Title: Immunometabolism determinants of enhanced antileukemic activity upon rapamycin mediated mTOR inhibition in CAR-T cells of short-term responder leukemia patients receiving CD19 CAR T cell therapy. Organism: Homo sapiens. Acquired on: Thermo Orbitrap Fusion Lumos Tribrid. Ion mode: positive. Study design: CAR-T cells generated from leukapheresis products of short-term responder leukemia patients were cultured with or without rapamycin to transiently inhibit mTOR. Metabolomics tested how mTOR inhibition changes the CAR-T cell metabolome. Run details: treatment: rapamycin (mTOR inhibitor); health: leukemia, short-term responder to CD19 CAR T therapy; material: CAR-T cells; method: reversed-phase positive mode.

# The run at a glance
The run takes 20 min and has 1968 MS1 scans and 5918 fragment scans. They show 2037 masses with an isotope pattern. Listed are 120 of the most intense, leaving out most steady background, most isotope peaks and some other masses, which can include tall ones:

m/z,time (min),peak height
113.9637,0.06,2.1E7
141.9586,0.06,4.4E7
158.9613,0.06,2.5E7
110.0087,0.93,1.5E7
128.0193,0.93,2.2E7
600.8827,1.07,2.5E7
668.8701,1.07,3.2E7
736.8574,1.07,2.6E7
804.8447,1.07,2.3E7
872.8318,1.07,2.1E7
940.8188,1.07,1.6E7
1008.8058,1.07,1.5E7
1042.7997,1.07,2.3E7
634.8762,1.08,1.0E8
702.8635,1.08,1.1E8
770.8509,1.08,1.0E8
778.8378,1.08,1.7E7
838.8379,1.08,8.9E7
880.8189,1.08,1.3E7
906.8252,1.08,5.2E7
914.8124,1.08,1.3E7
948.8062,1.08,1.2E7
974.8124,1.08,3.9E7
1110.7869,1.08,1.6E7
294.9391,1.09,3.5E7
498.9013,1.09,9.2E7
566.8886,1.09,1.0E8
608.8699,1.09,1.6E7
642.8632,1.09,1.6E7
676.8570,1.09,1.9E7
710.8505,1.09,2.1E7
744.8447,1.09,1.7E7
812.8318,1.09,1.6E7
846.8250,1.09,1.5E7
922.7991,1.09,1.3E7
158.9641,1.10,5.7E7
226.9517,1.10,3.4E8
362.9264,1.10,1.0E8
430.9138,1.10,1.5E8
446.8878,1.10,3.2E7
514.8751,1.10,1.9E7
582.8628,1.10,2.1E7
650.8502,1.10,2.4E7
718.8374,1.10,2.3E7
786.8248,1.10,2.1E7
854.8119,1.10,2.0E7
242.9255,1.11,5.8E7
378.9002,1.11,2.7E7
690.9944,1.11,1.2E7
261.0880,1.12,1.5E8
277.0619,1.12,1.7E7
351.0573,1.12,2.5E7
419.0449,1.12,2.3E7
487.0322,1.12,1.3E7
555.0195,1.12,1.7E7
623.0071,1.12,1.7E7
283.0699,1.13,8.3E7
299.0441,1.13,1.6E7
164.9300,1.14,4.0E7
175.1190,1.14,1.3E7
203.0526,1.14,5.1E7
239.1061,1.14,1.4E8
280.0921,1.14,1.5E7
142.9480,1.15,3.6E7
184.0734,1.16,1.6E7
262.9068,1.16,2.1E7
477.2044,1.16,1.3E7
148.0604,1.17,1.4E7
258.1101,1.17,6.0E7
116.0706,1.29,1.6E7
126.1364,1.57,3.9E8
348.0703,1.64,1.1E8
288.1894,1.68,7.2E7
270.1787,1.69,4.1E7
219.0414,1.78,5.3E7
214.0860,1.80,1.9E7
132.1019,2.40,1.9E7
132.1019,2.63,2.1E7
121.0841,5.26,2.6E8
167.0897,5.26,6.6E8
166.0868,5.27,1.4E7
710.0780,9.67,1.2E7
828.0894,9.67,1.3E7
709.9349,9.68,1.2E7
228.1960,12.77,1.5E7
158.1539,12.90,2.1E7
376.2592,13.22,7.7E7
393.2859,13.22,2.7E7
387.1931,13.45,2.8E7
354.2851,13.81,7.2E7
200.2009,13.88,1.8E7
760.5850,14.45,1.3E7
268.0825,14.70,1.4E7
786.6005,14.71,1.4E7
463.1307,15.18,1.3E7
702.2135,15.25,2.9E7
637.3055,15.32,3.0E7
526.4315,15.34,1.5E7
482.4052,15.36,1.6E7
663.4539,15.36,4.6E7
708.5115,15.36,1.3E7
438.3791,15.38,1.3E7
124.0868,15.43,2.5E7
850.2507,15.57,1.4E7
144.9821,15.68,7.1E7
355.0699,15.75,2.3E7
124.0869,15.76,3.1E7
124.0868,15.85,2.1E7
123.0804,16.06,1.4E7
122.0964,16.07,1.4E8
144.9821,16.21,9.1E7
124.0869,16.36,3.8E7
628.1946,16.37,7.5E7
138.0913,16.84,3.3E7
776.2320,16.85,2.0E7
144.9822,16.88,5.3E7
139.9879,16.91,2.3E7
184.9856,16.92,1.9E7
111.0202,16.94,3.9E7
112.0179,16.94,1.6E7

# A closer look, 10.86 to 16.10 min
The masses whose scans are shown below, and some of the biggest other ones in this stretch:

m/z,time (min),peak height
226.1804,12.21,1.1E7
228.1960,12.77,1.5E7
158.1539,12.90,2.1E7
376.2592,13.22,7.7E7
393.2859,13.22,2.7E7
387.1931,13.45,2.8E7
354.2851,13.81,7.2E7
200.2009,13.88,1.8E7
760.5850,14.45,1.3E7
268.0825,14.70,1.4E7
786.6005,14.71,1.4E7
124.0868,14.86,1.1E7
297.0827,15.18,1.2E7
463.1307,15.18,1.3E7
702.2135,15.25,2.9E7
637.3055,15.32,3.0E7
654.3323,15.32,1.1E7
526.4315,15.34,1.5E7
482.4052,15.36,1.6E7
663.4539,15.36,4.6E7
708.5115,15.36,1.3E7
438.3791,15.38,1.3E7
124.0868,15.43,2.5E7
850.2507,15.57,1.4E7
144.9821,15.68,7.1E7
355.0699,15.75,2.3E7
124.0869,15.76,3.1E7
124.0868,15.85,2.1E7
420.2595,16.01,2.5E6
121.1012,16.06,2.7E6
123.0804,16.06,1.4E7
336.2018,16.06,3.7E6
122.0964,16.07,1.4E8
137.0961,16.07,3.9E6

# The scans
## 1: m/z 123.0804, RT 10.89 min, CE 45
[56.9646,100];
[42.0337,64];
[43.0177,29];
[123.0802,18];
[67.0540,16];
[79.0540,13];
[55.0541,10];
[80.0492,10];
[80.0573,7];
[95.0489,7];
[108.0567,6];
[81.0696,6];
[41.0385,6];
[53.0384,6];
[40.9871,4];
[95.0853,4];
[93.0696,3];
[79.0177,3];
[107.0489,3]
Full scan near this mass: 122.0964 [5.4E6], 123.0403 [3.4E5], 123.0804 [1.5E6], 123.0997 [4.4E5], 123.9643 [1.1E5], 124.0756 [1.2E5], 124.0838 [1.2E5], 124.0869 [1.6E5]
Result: Ion C8H11O+, likely [M+H]+ of C8H10O; structure open. Much of the strong signal is not assigned to this ion.

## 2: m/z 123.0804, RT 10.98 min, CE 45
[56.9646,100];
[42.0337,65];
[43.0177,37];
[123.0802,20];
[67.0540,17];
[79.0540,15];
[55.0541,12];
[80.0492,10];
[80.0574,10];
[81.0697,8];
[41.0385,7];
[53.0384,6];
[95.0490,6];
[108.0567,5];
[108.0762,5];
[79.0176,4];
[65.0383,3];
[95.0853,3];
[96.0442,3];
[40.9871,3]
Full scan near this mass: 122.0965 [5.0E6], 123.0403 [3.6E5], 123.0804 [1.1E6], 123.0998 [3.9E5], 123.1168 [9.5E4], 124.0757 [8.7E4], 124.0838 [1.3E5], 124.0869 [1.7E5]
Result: Ion C8H11O+, likely [M+H]+ of C8H10O; structure open. Much of the strong signal is not assigned to this ion.

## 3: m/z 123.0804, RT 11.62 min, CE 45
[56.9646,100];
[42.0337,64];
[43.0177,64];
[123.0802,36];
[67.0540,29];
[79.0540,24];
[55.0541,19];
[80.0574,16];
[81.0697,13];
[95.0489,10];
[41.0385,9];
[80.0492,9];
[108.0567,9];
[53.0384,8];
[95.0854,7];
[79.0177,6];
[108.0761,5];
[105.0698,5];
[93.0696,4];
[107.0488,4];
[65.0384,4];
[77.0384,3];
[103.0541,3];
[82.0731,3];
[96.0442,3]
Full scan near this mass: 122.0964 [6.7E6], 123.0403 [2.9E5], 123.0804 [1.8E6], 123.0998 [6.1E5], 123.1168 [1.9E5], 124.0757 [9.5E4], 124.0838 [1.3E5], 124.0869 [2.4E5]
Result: Ion C8H11O+, likely [M+H]+ of C8H10O; structure open.

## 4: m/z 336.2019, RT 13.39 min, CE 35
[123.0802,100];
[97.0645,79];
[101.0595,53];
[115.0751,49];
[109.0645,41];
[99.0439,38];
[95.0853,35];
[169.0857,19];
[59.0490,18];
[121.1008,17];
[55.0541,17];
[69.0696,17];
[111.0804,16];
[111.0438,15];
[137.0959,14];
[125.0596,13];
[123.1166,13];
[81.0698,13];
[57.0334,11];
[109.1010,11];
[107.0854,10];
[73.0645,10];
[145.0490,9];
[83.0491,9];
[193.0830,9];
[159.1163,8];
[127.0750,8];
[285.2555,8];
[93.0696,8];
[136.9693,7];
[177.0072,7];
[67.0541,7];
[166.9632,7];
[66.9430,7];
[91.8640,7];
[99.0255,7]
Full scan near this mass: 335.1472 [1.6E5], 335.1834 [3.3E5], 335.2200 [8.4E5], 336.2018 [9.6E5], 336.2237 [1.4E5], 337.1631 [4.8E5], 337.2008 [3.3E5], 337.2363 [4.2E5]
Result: Ion C15H30NO7+, likely [M+NH4]+ of C15H26O7; structure open.
Peak assignments: 55.0541 C4H7+; 57.0334 C3H5O+; 59.0490 C3H7O+; 67.0541 C5H7+; 69.0696 C5H9+; 73.0645 C4H9O+; 81.0698 C6H9+; 83.0491 C5H7O+; 93.0696 C7H9+; 95.0853 C7H11+; 97.0645 C6H9O+; 99.0439 C5H7O2+; 101.0595 C5H9O2+; 107.0854 C8H11+; 109.0645 C7H9O+; 109.1010 C8H13+; 111.0438 C6H7O2+; 111.0804 C7H11O+; 115.0751 C6H11O2+; 121.1008 C9H13+; 123.0802 C8H11O+; 123.1166 C9H15+; 125.0596 C7H9O2+; 127.0750 C7H11O2+; 137.0959 C9H13O+; 145.0490 C6H9O4+; 159.1163 C12H15+; 169.0857 C9H13O3+

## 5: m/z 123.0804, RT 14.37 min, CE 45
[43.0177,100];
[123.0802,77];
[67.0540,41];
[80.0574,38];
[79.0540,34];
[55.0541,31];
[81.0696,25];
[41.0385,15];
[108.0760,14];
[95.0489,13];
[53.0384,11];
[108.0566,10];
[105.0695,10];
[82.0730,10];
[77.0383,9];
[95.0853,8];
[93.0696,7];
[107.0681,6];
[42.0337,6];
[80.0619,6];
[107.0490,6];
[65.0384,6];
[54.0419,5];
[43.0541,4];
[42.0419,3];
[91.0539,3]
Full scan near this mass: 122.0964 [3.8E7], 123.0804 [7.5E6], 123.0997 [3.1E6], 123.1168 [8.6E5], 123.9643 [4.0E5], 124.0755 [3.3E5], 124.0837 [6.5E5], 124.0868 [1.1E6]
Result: Ion formula C8H11O+; adduct and structure open.
Peak assignments: 41.0385 C3H5+ (C5H6O lost); 43.0177 C2H3O+ (C6H8 lost); 43.0541 C3H7+ (C5H4O lost); 53.0384 C4H5+ (C4H6O lost); 55.0541 C4H7+ (C4H4O lost); 65.0384 C5H5+ (C3H6O lost); 67.0540 C5H7+ (C3H4O lost); 77.0383 C6H5+ (C2H6O lost); 79.0540 C6H7+ (C2H4O lost); 81.0696 C6H9+ (C2H2O lost); 93.0696 C7H9+ (CH2O lost); 95.0489 C6H7O+ (C2H4 lost); 95.0853 C7H11+ (CO lost); 105.0695 C8H9+ (H2O lost); 107.0490 C7H7O+ (CH4 lost); 108.0566 C7H8O+•; 123.0802 precursor

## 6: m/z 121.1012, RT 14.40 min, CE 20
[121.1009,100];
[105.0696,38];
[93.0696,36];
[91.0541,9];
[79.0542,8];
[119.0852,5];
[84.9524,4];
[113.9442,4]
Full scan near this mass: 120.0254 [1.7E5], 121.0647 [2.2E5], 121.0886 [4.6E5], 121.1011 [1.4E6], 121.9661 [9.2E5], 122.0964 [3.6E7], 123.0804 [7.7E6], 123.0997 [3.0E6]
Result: This mass peaks at the same time as that of scan 4, whose fragments include this mass, so it may be a piece broken off in the ion source. From this scan alone: Ion formula C9H13+; adduct and structure open.
Peak assignments: 79.0542 C6H7+ (C3H6 lost); 91.0541 C7H7+ (C2H6 lost); 93.0696 C7H9+ (C2H4 lost); 105.0696 C8H9+ (CH4 lost); 121.1009 precursor

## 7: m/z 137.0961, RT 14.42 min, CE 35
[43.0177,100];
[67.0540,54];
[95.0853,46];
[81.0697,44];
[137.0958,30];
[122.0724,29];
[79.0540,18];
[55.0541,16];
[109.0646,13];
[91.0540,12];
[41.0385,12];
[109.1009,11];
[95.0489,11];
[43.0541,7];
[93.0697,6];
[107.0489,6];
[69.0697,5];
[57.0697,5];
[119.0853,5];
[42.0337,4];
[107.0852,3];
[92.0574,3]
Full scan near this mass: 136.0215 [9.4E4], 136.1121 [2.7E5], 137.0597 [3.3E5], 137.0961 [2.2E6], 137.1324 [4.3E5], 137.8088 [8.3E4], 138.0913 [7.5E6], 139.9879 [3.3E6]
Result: This mass peaks at the same time as that of scan 4, whose fragments include this mass, so it may be a piece broken off in the ion source. Going by this scan only: Ion formula C9H13O+; adduct and structure open.
Peak assignments: 41.0385 C3H5+ (C6H8O lost); 43.0177 C2H3O+ (C7H10 lost); 43.0541 C3H7+ (C6H6O lost); 55.0541 C4H7+ (C5H6O lost); 57.0697 C4H9+ (C5H4O lost); 67.0540 C5H7+ (C4H6O lost); 69.0697 C5H9+ (C4H4O lost); 79.0540 C6H7+ (C3H6O lost); 81.0697 C6H9+ (C3H4O lost); 91.0540 C7H7+ (C2H6O lost); 93.0697 C7H9+ (C2H4O lost); 95.0489 C6H7O+ (C3H6 lost); 95.0853 C7H11+ (C2H2O lost); 107.0489 C7H7O+ (C2H6 lost); 109.0646 C7H9O+ (C2H4 lost); 109.1009 C8H13+ (CO lost); 119.0853 C9H11+ (H2O lost); 122.0724 C8H10O+•; 137.0958 precursor

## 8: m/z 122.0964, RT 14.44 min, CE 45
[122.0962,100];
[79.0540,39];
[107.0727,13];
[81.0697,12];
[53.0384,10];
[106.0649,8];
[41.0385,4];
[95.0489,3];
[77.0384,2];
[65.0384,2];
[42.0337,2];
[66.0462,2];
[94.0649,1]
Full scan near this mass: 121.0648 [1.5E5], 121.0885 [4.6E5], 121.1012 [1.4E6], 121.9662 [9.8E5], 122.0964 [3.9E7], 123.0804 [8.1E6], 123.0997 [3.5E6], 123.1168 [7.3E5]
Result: Ion formula C8H12N+; adduct and structure open. Class: Pyridines and derivatives.
Peak assignments: 41.0385 C3H5+ (C5H7N lost); 42.0337 C2H4N+ (C6H8 lost); 53.0384 C4H5+ (C4H7N lost); 65.0384 C5H5+ (C3H7N lost); 77.0384 C6H5+ (C2H7N lost); 79.0540 C6H7+ (C2H5N lost); 81.0697 C6H9+ (C2H3N lost); 106.0649 C7H8N+ (CH4 lost); 107.0727 C7H9N+•; 122.0962 precursor

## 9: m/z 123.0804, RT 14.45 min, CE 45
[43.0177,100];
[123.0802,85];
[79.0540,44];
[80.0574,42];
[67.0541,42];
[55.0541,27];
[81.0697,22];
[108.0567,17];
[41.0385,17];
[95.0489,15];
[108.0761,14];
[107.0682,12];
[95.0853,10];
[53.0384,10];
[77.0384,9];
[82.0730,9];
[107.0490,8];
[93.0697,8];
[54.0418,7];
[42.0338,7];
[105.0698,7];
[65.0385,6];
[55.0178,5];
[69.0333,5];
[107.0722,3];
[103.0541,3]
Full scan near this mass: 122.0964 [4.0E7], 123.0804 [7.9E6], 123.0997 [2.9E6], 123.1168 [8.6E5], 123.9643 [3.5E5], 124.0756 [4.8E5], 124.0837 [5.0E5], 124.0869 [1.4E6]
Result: Ion formula C8H11O+; adduct and structure open.
Peak assignments: 41.0385 C3H5+ (C5H6O lost); 43.0177 C2H3O+ (C6H8 lost); 53.0384 C4H5+ (C4H6O lost); 55.0178 C3H3O+ (C5H8 lost); 55.0541 C4H7+ (C4H4O lost); 65.0385 C5H5+ (C3H6O lost); 67.0541 C5H7+ (C3H4O lost); 69.0333 C4H5O+ (C4H6 lost); 77.0384 C6H5+ (C2H6O lost); 79.0540 C6H7+ (C2H4O lost); 81.0697 C6H9+ (C2H2O lost); 93.0697 C7H9+ (CH2O lost); 95.0489 C6H7O+ (C2H4 lost); 95.0853 C7H11+ (CO lost); 105.0698 C8H9+ (H2O lost); 107.0490 C7H7O+ (CH4 lost); 108.0567 C7H8O+•; 123.0802 precursor

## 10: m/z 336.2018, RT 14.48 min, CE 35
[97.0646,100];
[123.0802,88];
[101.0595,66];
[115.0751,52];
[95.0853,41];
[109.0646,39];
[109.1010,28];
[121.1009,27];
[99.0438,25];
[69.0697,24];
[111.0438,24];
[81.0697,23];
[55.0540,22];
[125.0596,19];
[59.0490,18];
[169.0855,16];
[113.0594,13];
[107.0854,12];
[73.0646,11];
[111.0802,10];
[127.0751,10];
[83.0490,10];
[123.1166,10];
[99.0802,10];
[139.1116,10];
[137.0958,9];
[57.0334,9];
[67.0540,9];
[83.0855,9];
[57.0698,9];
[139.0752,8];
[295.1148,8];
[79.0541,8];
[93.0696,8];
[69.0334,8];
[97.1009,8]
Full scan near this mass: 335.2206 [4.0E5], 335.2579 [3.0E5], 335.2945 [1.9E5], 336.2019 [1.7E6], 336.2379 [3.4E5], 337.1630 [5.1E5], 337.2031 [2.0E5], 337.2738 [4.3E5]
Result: Ion formula C15H30NO7+; adduct and structure open.
Peak assignments: 55.0540 C4H7+; 57.0334 C3H5O+; 57.0698 C4H9+; 59.0490 C3H7O+; 67.0540 C5H7+; 69.0334 C4H5O+; 69.0697 C5H9+; 73.0646 C4H9O+; 79.0541 C6H7+; 81.0697 C6H9+; 83.0490 C5H7O+; 83.0855 C6H11+; 93.0696 C7H9+; 95.0853 C7H11+; 97.0646 C6H9O+; 97.1009 C7H13+; 99.0438 C5H7O2+; 99.0802 C6H11O+; 101.0595 C5H9O2+; 107.0854 C8H11+; 109.0646 C7H9O+; 109.1010 C8H13+; 111.0438 C6H7O2+; 111.0802 C7H11O+; 113.0594 C6H9O2+; 115.0751 C6H11O2+; 121.1009 C9H13+; 123.0802 C8H11O+; 123.1166 C9H15+; 125.0596 C7H9O2+; 127.0751 C7H11O2+; 137.0958 C9H13O+; 139.0752 C8H11O2+; 139.1116 C9H15O+; 169.0855 C9H13O3+

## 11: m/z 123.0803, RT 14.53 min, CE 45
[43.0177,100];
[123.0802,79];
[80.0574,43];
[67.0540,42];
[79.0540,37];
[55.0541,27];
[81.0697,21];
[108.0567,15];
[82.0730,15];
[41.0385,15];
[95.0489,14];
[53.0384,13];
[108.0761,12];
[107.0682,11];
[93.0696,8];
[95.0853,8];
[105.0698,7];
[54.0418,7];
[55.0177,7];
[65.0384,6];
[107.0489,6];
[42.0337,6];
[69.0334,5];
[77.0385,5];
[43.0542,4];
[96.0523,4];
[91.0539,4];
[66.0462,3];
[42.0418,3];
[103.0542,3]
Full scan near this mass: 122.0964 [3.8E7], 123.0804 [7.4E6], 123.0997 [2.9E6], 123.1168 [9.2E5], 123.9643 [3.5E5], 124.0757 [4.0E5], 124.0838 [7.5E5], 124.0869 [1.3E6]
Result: Ion formula C8H11O+; adduct and structure open.
Peak assignments: 41.0385 C3H5+ (C5H6O lost); 43.0177 C2H3O+ (C6H8 lost); 43.0542 C3H7+ (C5H4O lost); 53.0384 C4H5+ (C4H6O lost); 55.0177 C3H3O+ (C5H8 lost); 55.0541 C4H7+ (C4H4O lost); 65.0384 C5H5+ (C3H6O lost); 67.0540 C5H7+ (C3H4O lost); 69.0334 C4H5O+ (C4H6 lost); 77.0385 C6H5+ (C2H6O lost); 79.0540 C6H7+ (C2H4O lost); 81.0697 C6H9+ (C2H2O lost); 93.0696 C7H9+ (CH2O lost); 95.0489 C6H7O+ (C2H4 lost); 95.0853 C7H11+ (CO lost); 105.0698 C8H9+ (H2O lost); 107.0489 C7H7O+ (CH4 lost); 108.0567 C7H8O+•; 123.0802 precursor

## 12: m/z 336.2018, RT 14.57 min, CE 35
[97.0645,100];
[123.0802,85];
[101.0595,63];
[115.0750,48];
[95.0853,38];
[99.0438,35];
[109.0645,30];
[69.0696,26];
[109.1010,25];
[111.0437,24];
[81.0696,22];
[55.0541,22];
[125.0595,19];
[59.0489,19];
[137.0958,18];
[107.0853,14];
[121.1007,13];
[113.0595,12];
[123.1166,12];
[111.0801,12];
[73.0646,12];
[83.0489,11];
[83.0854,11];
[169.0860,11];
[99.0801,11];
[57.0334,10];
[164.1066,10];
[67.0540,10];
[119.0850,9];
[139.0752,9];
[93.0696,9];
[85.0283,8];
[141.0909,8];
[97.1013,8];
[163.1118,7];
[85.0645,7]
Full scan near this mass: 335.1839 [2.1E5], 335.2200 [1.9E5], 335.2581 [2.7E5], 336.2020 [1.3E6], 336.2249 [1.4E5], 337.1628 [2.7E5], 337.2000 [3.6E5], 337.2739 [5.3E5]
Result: Ion C15H30NO7+, likely [M+NH4]+ of C15H26O7; structure open.
Peak assignments: 55.0541 C4H7+; 57.0334 C3H5O+; 59.0489 C3H7O+; 67.0540 C5H7+; 69.0696 C5H9+; 73.0646 C4H9O+; 81.0696 C6H9+; 83.0489 C5H7O+; 83.0854 C6H11+; 85.0283 C4H5O2+; 85.0645 C5H9O+; 93.0696 C7H9+; 95.0853 C7H11+; 97.0645 C6H9O+; 97.1013 C7H13+; 99.0438 C5H7O2+; 99.0801 C6H11O+; 101.0595 C5H9O2+; 107.0853 C8H11+; 109.0645 C7H9O+; 109.1010 C8H13+; 111.0437 C6H7O2+; 111.0801 C7H11O+; 113.0595 C6H9O2+; 115.0750 C6H11O2+; 119.0850 C9H11+; 121.1007 C9H13+; 123.0802 C8H11O+; 123.1166 C9H15+; 125.0595 C7H9O2+; 137.0958 C9H13O+; 139.0752 C8H11O2+; 141.0909 C8H13O2+; 163.1118 C11H15O+; 164.1066 C10H14NO+; 169.0860 C9H13O3+

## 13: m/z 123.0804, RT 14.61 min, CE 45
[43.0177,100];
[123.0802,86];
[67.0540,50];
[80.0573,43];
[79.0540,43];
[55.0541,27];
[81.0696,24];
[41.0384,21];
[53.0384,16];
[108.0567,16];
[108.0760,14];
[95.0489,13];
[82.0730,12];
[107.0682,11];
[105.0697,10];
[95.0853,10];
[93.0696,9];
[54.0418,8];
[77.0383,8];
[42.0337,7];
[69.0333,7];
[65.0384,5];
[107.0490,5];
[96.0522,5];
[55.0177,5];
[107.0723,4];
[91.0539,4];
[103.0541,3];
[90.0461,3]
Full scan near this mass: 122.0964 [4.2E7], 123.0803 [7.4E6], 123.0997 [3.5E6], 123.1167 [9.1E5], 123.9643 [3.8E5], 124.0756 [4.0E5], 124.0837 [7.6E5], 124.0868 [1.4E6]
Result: Ion formula C8H11O+; adduct and structure open.
Peak assignments: 41.0384 C3H5+ (C5H6O lost); 43.0177 C2H3O+ (C6H8 lost); 53.0384 C4H5+ (C4H6O lost); 55.0177 C3H3O+ (C5H8 lost); 55.0541 C4H7+ (C4H4O lost); 65.0384 C5H5+ (C3H6O lost); 67.0540 C5H7+ (C3H4O lost); 69.0333 C4H5O+ (C4H6 lost); 77.0383 C6H5+ (C2H6O lost); 79.0540 C6H7+ (C2H4O lost); 81.0696 C6H9+ (C2H2O lost); 93.0696 C7H9+ (CH2O lost); 95.0489 C6H7O+ (C2H4 lost); 95.0853 C7H11+ (CO lost); 105.0697 C8H9+ (H2O lost); 107.0490 C7H7O+ (CH4 lost); 108.0567 C7H8O+•; 123.0802 precursor

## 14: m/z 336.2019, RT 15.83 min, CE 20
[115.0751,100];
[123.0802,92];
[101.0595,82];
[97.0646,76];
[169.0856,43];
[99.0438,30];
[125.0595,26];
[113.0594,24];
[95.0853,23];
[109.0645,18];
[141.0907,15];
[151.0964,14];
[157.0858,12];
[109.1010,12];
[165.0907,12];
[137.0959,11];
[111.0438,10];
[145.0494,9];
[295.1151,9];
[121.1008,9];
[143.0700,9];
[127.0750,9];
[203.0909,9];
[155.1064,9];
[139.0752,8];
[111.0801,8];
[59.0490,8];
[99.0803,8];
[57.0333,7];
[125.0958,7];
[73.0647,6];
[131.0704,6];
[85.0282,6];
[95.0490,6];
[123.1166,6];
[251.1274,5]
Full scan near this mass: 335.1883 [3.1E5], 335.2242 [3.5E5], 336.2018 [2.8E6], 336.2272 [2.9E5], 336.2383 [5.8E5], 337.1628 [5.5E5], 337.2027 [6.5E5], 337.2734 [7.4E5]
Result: Ion formula C15H30NO7+; adduct and structure open.
Peak assignments: 57.0333 C3H5O+; 59.0490 C3H7O+; 73.0647 C4H9O+; 85.0282 C4H5O2+; 95.0490 C6H7O+; 95.0853 C7H11+; 97.0646 C6H9O+; 99.0438 C5H7O2+; 99.0803 C6H11O+; 101.0595 C5H9O2+; 109.0645 C7H9O+; 109.1010 C8H13+; 111.0438 C6H7O2+; 111.0801 C7H11O+; 113.0594 C6H9O2+; 115.0751 C6H11O2+; 121.1008 C9H13+; 123.0802 C8H11O+; 123.1166 C9H15+; 125.0595 C7H9O2+; 125.0958 C8H13O+; 127.0750 C7H11O2+; 131.0704 C6H11O3+; 137.0959 C9H13O+; 139.0752 C8H11O2+; 141.0907 C8H13O2+; 143.0700 C7H11O3+; 145.0494 C6H9O4+; 151.0964 C6H15O4+; 155.1064 C9H15O2+; 157.0858 C8H13O3+; 165.0907 C10H13O2+; 169.0856 C9H13O3+; 203.0909 C9H15O5+; 251.1274 C14H19O4+

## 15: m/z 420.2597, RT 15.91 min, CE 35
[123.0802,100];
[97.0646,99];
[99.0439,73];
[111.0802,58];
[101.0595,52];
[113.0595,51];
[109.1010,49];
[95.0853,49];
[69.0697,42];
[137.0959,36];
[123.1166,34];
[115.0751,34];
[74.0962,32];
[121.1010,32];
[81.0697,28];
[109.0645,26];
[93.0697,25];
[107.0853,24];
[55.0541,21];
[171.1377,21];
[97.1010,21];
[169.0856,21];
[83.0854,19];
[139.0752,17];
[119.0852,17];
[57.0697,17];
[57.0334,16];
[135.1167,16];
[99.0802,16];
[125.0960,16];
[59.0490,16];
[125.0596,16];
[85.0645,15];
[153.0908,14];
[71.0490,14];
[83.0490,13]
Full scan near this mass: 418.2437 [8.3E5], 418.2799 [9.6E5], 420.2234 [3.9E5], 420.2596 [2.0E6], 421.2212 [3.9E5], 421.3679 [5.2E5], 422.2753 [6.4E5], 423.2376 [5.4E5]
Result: Ion formula C20H38NO8+; adduct and structure open.
Peak assignments: 55.0541 C4H7+; 57.0334 C3H5O+; 57.0697 C4H9+; 59.0490 C3H7O+; 69.0697 C5H9+; 71.0490 C4H7O+; 81.0697 C6H9+; 83.0490 C5H7O+; 83.0854 C6H11+; 85.0645 C5H9O+; 93.0697 C7H9+; 95.0853 C7H11+; 97.0646 C6H9O+; 97.1010 C7H13+; 99.0439 C5H7O2+; 99.0802 C6H11O+; 101.0595 C5H9O2+; 107.0853 C8H11+; 109.0645 C7H9O+; 109.1010 C8H13+; 111.0802 C7H11O+; 113.0595 C6H9O2+; 115.0751 C6H11O2+; 119.0852 C9H11+; 121.1010 C9H13+; 123.0802 C8H11O+; 123.1166 C9H15+; 125.0596 C7H9O2+; 125.0960 C8H13O+; 135.1167 C10H15+; 137.0959 C9H13O+; 139.0752 C8H11O2+; 153.0908 C9H13O2+; 169.0856 C9H13O3+; 171.1377 C10H19O2+

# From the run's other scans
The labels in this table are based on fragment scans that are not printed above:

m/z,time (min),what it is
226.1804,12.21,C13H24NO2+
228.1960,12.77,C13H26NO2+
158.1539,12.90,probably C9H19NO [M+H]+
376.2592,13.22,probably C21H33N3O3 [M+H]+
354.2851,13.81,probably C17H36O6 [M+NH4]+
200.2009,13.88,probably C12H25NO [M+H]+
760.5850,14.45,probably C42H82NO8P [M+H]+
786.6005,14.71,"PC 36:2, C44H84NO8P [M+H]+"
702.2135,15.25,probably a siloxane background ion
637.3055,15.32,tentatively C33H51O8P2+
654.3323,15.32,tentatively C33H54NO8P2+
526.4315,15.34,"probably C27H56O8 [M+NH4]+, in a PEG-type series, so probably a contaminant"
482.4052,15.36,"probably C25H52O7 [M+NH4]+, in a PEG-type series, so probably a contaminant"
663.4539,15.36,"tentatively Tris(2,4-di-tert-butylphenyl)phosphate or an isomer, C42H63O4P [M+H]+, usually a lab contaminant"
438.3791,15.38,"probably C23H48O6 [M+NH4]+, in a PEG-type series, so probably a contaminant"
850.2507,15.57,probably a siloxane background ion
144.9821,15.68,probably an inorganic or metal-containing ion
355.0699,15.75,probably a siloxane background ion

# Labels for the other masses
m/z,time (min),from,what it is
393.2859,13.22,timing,probably [M+NH4]+ of the molecule that gives 376.2592 (C21H33N3O3)
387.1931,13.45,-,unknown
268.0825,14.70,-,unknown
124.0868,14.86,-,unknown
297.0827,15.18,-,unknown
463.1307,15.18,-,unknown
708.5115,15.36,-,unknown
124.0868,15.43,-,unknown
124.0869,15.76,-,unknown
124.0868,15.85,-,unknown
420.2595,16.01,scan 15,"C20H38NO8+, in a PEG-type series, so probably a contaminant"
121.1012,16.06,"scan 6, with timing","C9H13+, probably an in-source fragment of the molecule that gives 336.2018 (C15H26O7)"
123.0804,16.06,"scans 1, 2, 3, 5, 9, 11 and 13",probably C8H10O [M+H]+ (the spectrum may be mixed)
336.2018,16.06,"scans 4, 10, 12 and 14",probably C15H26O7 [M+NH4]+
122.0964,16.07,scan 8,C8H12N+
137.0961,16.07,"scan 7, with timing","C9H13O+, probably an in-source fragment of the molecule that gives 336.2018 (C15H26O7)"

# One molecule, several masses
- At 13.22 min, 2 masses probably come from one molecule, C21H33N3O3: 376.2592 [M+H]+ and 393.2859 [M+NH4]+.
- At 16.06 min, 3 masses probably come from one molecule, C15H26O7: 336.2018 [M+NH4]+, 121.1012 fragment and 137.0961 fragment.